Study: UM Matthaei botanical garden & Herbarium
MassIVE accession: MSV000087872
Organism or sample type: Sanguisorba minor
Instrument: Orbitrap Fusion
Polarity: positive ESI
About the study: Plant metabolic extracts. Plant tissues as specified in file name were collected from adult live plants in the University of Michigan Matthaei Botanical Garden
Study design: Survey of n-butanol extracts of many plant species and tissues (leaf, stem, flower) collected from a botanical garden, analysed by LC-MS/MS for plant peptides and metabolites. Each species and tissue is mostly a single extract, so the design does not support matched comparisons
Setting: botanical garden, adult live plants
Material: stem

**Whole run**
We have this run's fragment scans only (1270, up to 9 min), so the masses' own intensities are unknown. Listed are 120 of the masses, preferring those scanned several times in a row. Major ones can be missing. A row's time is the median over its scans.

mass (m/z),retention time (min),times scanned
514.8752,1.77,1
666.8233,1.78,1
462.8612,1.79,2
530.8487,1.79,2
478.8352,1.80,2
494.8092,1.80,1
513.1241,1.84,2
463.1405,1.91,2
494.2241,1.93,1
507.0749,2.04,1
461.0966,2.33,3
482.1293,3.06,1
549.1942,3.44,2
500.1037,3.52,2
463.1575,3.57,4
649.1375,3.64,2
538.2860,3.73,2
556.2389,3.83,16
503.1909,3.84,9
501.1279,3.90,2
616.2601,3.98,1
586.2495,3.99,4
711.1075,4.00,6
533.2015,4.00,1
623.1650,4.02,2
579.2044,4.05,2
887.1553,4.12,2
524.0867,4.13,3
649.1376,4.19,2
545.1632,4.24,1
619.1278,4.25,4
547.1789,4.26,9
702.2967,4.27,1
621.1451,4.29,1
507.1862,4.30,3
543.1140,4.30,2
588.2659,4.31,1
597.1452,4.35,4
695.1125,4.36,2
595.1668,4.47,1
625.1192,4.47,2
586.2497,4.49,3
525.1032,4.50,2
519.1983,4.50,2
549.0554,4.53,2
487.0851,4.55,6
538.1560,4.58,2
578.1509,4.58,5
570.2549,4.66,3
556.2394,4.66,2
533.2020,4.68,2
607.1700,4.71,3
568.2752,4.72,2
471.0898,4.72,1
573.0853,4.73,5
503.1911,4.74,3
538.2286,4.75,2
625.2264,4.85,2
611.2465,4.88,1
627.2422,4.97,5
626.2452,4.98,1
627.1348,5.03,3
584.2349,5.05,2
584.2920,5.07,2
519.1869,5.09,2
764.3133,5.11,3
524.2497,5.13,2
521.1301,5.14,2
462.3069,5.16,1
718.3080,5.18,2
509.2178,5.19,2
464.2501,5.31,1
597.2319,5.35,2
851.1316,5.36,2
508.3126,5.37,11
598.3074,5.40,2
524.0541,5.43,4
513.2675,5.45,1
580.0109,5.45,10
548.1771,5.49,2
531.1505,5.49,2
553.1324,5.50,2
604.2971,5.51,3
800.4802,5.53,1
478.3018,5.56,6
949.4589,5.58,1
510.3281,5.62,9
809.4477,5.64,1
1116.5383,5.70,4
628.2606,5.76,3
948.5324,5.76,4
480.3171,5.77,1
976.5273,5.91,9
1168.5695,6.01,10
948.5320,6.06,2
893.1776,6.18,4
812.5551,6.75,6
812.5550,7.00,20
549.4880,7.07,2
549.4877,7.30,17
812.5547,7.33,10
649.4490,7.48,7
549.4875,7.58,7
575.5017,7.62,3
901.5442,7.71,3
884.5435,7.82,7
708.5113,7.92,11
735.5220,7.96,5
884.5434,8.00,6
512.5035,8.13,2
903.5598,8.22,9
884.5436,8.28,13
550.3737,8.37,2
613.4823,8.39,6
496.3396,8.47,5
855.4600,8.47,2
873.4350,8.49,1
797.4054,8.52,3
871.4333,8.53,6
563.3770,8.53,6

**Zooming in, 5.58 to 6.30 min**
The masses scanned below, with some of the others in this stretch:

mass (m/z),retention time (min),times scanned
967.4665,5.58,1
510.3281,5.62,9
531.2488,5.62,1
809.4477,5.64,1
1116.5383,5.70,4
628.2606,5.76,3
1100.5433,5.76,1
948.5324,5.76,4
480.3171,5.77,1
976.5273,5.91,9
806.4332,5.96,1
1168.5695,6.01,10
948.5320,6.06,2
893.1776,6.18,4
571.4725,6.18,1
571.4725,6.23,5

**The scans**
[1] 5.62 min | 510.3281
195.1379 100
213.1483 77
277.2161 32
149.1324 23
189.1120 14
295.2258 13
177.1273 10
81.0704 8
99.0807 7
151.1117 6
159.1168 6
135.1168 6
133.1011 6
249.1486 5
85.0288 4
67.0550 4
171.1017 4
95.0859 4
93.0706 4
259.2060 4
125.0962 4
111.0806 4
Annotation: Ion C24H48NO10+, likely [M+NH4]+ of C24H44O10; structure open. Estimated probability 0.97.
Fragment ions: m/z 67.0550 C5H7+ | m/z 81.0704 C6H9+ | m/z 85.0288 C4H5O2+ | m/z 99.0807 C6H11O+ | m/z 133.1011 C10H13+ | m/z 135.1168 C10H15+ | m/z 149.1324 C11H17+ | m/z 151.1117 C10H15O+ | m/z 159.1168 C12H15+ | m/z 171.1017 C9H15O3+ | m/z 177.1273 C12H17O+ | m/z 189.1120 C9H17O4+ | m/z 195.1379 C12H19O2+ | m/z 213.1483 C12H21O3+ | m/z 249.1486 C15H21O3+ | m/z 277.2161 C18H29O2+

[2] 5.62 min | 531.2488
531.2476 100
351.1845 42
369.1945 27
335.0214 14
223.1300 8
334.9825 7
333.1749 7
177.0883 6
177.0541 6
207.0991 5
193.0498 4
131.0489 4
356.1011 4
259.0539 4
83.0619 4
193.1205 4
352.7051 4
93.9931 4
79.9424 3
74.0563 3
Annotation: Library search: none. No formula scored well. Precursor loses C6H10O5 to 369.1945, C6H12O6 to 351.1845.

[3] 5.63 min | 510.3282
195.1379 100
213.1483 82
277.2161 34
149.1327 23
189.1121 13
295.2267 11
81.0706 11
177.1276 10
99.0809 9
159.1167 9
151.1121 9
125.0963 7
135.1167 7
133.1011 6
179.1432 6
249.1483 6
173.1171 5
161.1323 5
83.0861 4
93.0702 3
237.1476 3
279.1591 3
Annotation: Ion C24H48NO10+, likely [M+NH4]+ of C24H44O10; structure open. Estimated probability 0.96.
Fragment ions: m/z 81.0706 C6H9+ | m/z 83.0861 C6H11+ | m/z 99.0809 C6H11O+ | m/z 125.0963 C8H13O+ | m/z 133.1011 C10H13+ | m/z 135.1167 C10H15+ | m/z 149.1327 C11H17+ | m/z 151.1121 C10H15O+ | m/z 159.1167 C12H15+ | m/z 161.1323 C12H17+ | m/z 173.1171 C9H17O3+ | m/z 177.1276 C12H17O+ | m/z 179.1432 C12H19O+ | m/z 189.1121 C9H17O4+ | m/z 195.1379 C12H19O2+ | m/z 213.1483 C12H21O3+ | m/z 249.1483 C15H21O3+ | m/z 277.2161 C18H29O2+

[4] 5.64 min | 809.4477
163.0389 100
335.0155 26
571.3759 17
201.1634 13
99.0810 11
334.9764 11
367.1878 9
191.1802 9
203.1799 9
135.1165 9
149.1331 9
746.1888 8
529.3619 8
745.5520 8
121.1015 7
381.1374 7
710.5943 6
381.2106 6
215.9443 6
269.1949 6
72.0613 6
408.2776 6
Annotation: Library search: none. No formula scored well. By mass alone: 149.1331 C11H17+, 135.1165 C10H15+, 121.1015 C9H13+, 99.0810 C6H11O+.

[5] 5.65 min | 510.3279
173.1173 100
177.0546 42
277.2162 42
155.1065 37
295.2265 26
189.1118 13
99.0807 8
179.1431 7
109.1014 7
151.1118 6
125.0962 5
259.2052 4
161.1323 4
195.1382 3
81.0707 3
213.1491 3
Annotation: Ion C24H48NO10+, likely [M+NH4]+ of C24H44O10; structure open. Estimated probability 0.93.
Fragment ions: m/z 99.0807 C6H11O+ | m/z 109.1014 C8H13+ | m/z 125.0962 C8H13O+ | m/z 151.1118 C10H15O+ | m/z 155.1065 C9H15O2+ | m/z 161.1323 C12H17+ | m/z 173.1173 C9H17O3+ | m/z 177.0546 C10H9O3+ | m/z 179.1431 C12H19O+ | m/z 189.1118 C9H17O4+ | m/z 259.2052 C18H27O+ | m/z 277.2162 C18H29O2+

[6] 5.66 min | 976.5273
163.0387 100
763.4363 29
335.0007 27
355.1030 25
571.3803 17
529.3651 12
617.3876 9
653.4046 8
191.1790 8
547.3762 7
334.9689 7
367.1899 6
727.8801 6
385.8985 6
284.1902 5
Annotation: The ion is C51H78NO17+. Estimated probability 0.94. Class: Prenol lipids.
Fragment ions: m/z 163.0387 C9H7O3+ | m/z 191.1790 C14H23+ | m/z 355.1030 C16H19O9+ | m/z 367.1899 C23H27O4+ | m/z 547.3762 C36H51O4+ | m/z 571.3803 C38H51O4+ | m/z 653.4046 C39H57O8+ | m/z 763.4363 C37H65NO15+•

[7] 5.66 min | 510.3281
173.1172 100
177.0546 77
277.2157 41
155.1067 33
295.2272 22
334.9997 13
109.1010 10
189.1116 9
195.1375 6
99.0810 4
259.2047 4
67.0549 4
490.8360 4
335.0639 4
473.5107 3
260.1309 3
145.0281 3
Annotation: Ion C24H48NO10+, likely [M+NH4]+ of C24H44O10; structure open. Estimated probability 0.93.
Fragment ions: m/z 109.1010 C8H13+ | m/z 155.1067 C9H15O2+ | m/z 173.1172 C9H17O3+ | m/z 177.0546 C10H9O3+ | m/z 189.1116 C9H17O4+ | m/z 195.1375 C12H19O2+ | m/z 277.2157 C18H29O2+

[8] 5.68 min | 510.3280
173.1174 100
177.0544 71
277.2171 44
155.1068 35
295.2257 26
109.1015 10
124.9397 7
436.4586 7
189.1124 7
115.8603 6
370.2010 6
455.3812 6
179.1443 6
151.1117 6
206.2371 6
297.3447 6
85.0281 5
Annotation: Ion C24H48NO10+, likely [M+NH4]+ of C24H44O10; structure open. Estimated probability 0.93.
Fragment ions: m/z 85.0281 C4H5O2+ | m/z 109.1015 C8H13+ | m/z 151.1117 C10H15O+ | m/z 155.1068 C9H15O2+ | m/z 173.1174 C9H17O3+ | m/z 177.0544 C10H9O3+ | m/z 189.1124 C9H17O4+ | m/z 277.2171 C18H29O2+

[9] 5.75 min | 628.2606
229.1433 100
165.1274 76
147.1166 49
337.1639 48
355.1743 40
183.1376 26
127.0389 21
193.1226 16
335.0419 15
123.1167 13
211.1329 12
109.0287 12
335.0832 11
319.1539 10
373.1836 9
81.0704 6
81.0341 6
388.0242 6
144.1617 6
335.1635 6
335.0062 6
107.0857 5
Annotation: Best ion formula, uncertain: C29H42NO14+. Estimated probability 0.86.
Fragment ions: m/z 81.0341 C5H5O+ | m/z 81.0704 C6H9+ | m/z 107.0857 C8H11+ | m/z 109.0287 C6H5O2+ | m/z 123.1167 C9H15+ | m/z 127.0389 C6H7O3+ | m/z 147.1166 C11H15+ | m/z 165.1274 C11H17O+ | m/z 183.1376 C11H19O2+ | m/z 193.1226 C12H17O2+ | m/z 211.1329 C12H19O3+ | m/z 229.1433 C12H21O4+ | m/z 319.1539 C18H23O5+ | m/z 335.0832 C9H19O13+ | m/z 335.1635 C22H23O3+ | m/z 337.1639 C18H25O6+ | m/z 355.1743 C18H27O7+

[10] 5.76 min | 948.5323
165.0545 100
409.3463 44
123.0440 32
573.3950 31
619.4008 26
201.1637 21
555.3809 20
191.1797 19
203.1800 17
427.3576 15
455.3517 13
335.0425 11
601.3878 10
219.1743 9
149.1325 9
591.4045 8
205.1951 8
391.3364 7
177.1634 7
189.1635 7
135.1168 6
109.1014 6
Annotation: Ion C50H78NO16+, likely [M+NH4]+ of C50H74O16; structure open. Estimated probability 0.86.
Fragment ions: m/z 109.1014 C8H13+ | m/z 123.0440 C7H7O2+ | m/z 135.1168 C10H15+ | m/z 149.1325 C11H17+ | m/z 165.0545 C9H9O3+ | m/z 177.1634 C13H21+ | m/z 189.1635 C14H21+ | m/z 191.1797 C14H23+ | m/z 201.1637 C15H21+ | m/z 203.1800 C15H23+ | m/z 205.1951 C15H25+ | m/z 219.1743 C15H23O+ | m/z 391.3364 C29H43+ | m/z 409.3463 C29H45O+ | m/z 427.3576 C29H47O2+ | m/z 455.3517 C30H47O3+ | m/z 573.3950 C38H53O4+ | m/z 591.4045 C38H55O5+ | m/z 601.3878 C39H53O5+ | m/z 619.4008 C39H55O6+

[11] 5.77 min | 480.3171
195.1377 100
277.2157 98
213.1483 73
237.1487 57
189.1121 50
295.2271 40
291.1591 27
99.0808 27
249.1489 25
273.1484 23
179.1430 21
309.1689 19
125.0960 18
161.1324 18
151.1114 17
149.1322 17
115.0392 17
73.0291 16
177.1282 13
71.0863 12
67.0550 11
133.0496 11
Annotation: Best ion formula, uncertain: C23H46NO9+. Estimated probability 0.69.
Fragment ions: m/z 67.0550 C5H7+ | m/z 71.0863 C5H11+ | m/z 73.0291 C3H5O2+ | m/z 99.0808 C6H11O+ | m/z 115.0392 C5H7O3+ | m/z 125.0960 C8H13O+ | m/z 133.0496 C5H9O4+ | m/z 149.1322 C11H17+ | m/z 151.1114 C10H15O+ | m/z 161.1324 C12H17+ | m/z 177.1282 C12H17O+ | m/z 179.1430 C12H19O+ | m/z 189.1121 C9H17O4+ | m/z 195.1377 C12H19O2+ | m/z 213.1483 C12H21O3+ | m/z 237.1487 C14H21O3+ | m/z 249.1489 C15H21O3+

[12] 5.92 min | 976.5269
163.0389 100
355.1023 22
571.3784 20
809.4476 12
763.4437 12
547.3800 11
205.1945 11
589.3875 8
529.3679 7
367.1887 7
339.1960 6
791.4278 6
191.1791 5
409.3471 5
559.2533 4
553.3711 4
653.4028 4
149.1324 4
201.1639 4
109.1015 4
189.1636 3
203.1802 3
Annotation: Ion C51H78NO17+, likely [M+NH4]+ of C51H74O17; structure open. Estimated probability 0.74.
Fragment ions: m/z 163.0389 C9H7O3+ | m/z 191.1791 C14H23+ | m/z 205.1945 C15H25+ | m/z 339.1960 C22H27O3+ | m/z 355.1023 C16H19O9+ | m/z 409.3471 C29H45O+ | m/z 547.3800 C36H51O4+ | m/z 553.3711 C38H49O3+ | m/z 559.2533 C30H39O10+ | m/z 571.3784 C38H51O4+ | m/z 589.3875 C38H53O5+ | m/z 763.4437 C45H63O10+ | m/z 809.4476 C46H65O12+

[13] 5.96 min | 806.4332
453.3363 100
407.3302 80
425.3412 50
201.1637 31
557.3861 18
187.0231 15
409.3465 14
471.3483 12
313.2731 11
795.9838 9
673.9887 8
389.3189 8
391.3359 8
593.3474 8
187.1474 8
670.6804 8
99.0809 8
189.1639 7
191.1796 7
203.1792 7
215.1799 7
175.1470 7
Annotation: Best ion formula, uncertain: C42H64NO14+. Estimated probability 0.70.
Fragment ions: m/z 99.0809 C6H11O+ | m/z 187.0231 C7H7O6+ | m/z 187.1474 C14H19+ | m/z 189.1639 C14H21+ | m/z 191.1796 C14H23+ | m/z 201.1637 C15H21+ | m/z 203.1792 C15H23+ | m/z 215.1799 C16H23+ | m/z 313.2731 C19H37O3+ | m/z 389.3189 C29H41+ | m/z 391.3359 C29H43+ | m/z 407.3302 C29H43O+ | m/z 409.3465 C29H45O+ | m/z 425.3412 C29H45O2+ | m/z 453.3363 C30H45O3+ | m/z 471.3483 C30H47O4+ | m/z 557.3861 C34H53O6+ | m/z 593.3474 C36H49O7+

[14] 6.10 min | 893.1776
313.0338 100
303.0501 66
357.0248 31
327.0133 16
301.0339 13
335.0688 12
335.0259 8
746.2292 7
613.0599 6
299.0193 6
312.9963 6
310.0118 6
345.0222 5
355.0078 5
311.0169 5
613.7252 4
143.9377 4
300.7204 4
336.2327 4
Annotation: Best ion formula, uncertain: C42H37O22+. Estimated probability 0.65.
Fragment ions: m/z 301.0339 C15H9O7+ | m/z 303.0501 C15H11O7+ | m/z 313.0338 C16H9O7+ | m/z 335.0259 C11H11O12+ | m/z 357.0248 C17H9O9+ | m/z 613.0599 C31H17O14+

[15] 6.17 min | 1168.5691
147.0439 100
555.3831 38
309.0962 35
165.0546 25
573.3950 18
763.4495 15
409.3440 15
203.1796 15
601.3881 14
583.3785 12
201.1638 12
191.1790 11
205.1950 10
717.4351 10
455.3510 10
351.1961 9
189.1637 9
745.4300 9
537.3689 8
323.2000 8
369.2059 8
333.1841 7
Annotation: Ion C54H88NO26+, likely [M+NH4]+ of C54H84O26; structure open. What was isolated is the M+2 isotope of that ion. Estimated probability 0.86.

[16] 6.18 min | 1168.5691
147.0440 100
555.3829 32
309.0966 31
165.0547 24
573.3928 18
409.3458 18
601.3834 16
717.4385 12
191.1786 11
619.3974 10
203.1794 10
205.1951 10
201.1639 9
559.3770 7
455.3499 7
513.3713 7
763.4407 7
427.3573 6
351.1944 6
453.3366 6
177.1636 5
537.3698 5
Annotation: Ion C54H88NO26+, likely [M+NH4]+ of C54H84O26; structure open. What was isolated is the M+2 isotope of that ion. Estimated probability 0.86.

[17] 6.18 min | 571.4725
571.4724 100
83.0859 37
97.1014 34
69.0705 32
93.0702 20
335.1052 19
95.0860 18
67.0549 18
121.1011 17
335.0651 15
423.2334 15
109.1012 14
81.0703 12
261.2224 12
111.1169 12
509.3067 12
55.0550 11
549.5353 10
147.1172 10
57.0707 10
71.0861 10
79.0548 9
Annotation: Best ion formula, uncertain: C37H63O4+.
Fragment ions: m/z 55.0550 C4H7+ | m/z 57.0707 C4H9+ | m/z 67.0549 C5H7+ | m/z 69.0705 C5H9+ | m/z 71.0861 C5H11+ | m/z 79.0548 C6H7+ | m/z 81.0703 C6H9+ | m/z 83.0859 C6H11+ | m/z 93.0702 C7H9+ | m/z 95.0860 C7H11+ | m/z 97.1014 C7H13+ | m/z 109.1012 C8H13+ | m/z 111.1169 C8H15+ | m/z 121.1011 C9H13+ | m/z 147.1172 C11H15+ | m/z 261.2224 C18H29O+ | m/z 571.4724 precursor

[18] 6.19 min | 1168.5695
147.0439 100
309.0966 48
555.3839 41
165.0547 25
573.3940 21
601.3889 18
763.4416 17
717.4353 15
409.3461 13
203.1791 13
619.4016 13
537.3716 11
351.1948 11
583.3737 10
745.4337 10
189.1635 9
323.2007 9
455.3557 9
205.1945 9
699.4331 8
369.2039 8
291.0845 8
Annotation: Ion C54H88NO26+, likely [M+NH4]+ of C54H84O26; structure open. What was isolated is the M+2 isotope of that ion. Estimated probability 0.80.

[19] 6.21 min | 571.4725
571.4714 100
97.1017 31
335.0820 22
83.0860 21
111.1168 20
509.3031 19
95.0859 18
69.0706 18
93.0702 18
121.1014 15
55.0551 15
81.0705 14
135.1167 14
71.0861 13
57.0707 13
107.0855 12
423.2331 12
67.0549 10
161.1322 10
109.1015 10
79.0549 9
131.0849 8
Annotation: Best ion formula, uncertain: C37H63O4+.
Fragment ions: m/z 55.0551 C4H7+ | m/z 57.0707 C4H9+ | m/z 67.0549 C5H7+ | m/z 69.0706 C5H9+ | m/z 71.0861 C5H11+ | m/z 79.0549 C6H7+ | m/z 81.0705 C6H9+ | m/z 83.0860 C6H11+ | m/z 93.0702 C7H9+ | m/z 95.0859 C7H11+ | m/z 97.1017 C7H13+ | m/z 107.0855 C8H11+ | m/z 109.1015 C8H13+ | m/z 111.1168 C8H15+ | m/z 121.1014 C9H13+ | m/z 131.0849 C10H11+ | m/z 135.1167 C10H15+ | m/z 161.1322 C12H17+ | m/z 571.4714 precursor

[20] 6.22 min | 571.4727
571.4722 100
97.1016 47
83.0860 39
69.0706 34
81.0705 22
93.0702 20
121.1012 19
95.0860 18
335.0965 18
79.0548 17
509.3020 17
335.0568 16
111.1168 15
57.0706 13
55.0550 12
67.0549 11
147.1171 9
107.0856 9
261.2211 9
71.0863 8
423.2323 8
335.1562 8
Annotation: Best ion formula, uncertain: C37H63O4+.
Fragment ions: m/z 55.0550 C4H7+ | m/z 57.0706 C4H9+ | m/z 67.0549 C5H7+ | m/z 69.0706 C5H9+ | m/z 71.0863 C5H11+ | m/z 79.0548 C6H7+ | m/z 81.0705 C6H9+ | m/z 83.0860 C6H11+ | m/z 93.0702 C7H9+ | m/z 95.0860 C7H11+ | m/z 97.1016 C7H13+ | m/z 107.0856 C8H11+ | m/z 111.1168 C8H15+ | m/z 121.1012 C9H13+ | m/z 147.1171 C11H15+ | m/z 261.2211 C18H29O+ | m/z 571.4722 precursor

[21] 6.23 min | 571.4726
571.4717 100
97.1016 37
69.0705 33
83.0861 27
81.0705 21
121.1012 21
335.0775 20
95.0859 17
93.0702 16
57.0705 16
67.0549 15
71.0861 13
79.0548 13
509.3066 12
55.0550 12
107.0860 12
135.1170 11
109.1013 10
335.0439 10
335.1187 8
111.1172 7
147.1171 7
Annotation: Best ion formula, uncertain: C37H63O4+.
Fragment ions: m/z 55.0550 C4H7+ | m/z 57.0705 C4H9+ | m/z 67.0549 C5H7+ | m/z 69.0705 C5H9+ | m/z 71.0861 C5H11+ | m/z 79.0548 C6H7+ | m/z 81.0705 C6H9+ | m/z 83.0861 C6H11+ | m/z 93.0702 C7H9+ | m/z 95.0859 C7H11+ | m/z 97.1016 C7H13+ | m/z 107.0860 C8H11+ | m/z 109.1013 C8H13+ | m/z 111.1172 C8H15+ | m/z 121.1012 C9H13+ | m/z 135.1170 C10H15+ | m/z 147.1171 C11H15+ | m/z 571.4717 precursor

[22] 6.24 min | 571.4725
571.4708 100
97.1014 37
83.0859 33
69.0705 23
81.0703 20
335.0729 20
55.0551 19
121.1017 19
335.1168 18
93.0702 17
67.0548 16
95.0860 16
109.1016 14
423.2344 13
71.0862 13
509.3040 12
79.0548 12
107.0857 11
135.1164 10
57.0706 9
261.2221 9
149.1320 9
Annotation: Best ion formula, uncertain: C37H63O4+.
Fragment ions: m/z 55.0551 C4H7+ | m/z 57.0706 C4H9+ | m/z 67.0548 C5H7+ | m/z 69.0705 C5H9+ | m/z 71.0862 C5H11+ | m/z 79.0548 C6H7+ | m/z 81.0703 C6H9+ | m/z 83.0859 C6H11+ | m/z 93.0702 C7H9+ | m/z 95.0860 C7H11+ | m/z 97.1014 C7H13+ | m/z 107.0857 C8H11+ | m/z 109.1016 C8H13+ | m/z 121.1017 C9H13+ | m/z 135.1164 C10H15+ | m/z 149.1320 C11H17+ | m/z 261.2221 C18H29O+ | m/z 571.4708 precursor

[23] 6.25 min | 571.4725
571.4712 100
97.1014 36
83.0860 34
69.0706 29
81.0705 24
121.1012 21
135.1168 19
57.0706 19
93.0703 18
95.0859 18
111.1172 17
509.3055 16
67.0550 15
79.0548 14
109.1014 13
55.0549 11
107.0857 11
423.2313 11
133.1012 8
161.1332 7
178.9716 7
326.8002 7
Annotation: Best ion formula, uncertain: C37H63O4+.
Fragment ions: m/z 55.0549 C4H7+ | m/z 57.0706 C4H9+ | m/z 67.0550 C5H7+ | m/z 69.0706 C5H9+ | m/z 79.0548 C6H7+ | m/z 81.0705 C6H9+ | m/z 83.0860 C6H11+ | m/z 93.0703 C7H9+ | m/z 95.0859 C7H11+ | m/z 97.1014 C7H13+ | m/z 107.0857 C8H11+ | m/z 109.1014 C8H13+ | m/z 111.1172 C8H15+ | m/z 121.1012 C9H13+ | m/z 133.1012 C10H13+ | m/z 135.1168 C10H15+ | m/z 161.1332 C12H17+ | m/z 571.4712 precursor

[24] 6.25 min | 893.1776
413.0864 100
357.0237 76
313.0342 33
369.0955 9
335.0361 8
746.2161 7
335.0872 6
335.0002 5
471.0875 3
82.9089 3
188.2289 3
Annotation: Best ion formula, uncertain: C42H37O22+. Estimated probability 0.53.
Fragment ions: m/z 313.0342 C16H9O7+ | m/z 357.0237 C17H9O9+ | m/z 369.0955 C20H17O7+ | m/z 413.0864 C21H17O9+

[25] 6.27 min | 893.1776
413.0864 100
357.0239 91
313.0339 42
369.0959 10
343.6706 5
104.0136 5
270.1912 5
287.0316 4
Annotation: Best ion formula, uncertain: C42H37O22+. Estimated probability 0.53.
Fragment ions: m/z 313.0339 C16H9O7+ | m/z 357.0239 C17H9O9+ | m/z 369.0959 C20H17O7+ | m/z 413.0864 C21H17O9+

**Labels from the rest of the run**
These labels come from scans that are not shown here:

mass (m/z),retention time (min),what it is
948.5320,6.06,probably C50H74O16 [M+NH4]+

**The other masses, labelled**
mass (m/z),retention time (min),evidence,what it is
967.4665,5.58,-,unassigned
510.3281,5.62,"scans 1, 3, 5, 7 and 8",probably C24H44O10 [M+NH4]+
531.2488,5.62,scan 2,unassigned
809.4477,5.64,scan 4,unassigned
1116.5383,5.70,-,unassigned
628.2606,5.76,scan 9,tentatively C29H42NO14+
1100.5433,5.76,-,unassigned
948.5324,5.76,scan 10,probably C50H74O16 [M+NH4]+
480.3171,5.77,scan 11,tentatively C23H46NO9+
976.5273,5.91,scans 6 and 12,probably C51H74O17 [M+NH4]+
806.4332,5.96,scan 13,tentatively C42H64NO14+
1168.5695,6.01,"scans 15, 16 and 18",perhaps an isotope peak of C54H88NO26+
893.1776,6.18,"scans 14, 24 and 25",tentatively C42H37O22+
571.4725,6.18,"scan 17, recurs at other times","tentatively C37H63O4+ (perhaps background, or a peak's tail)"
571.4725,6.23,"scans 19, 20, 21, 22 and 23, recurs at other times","tentatively C37H63O4+ (perhaps background, or a peak's tail)"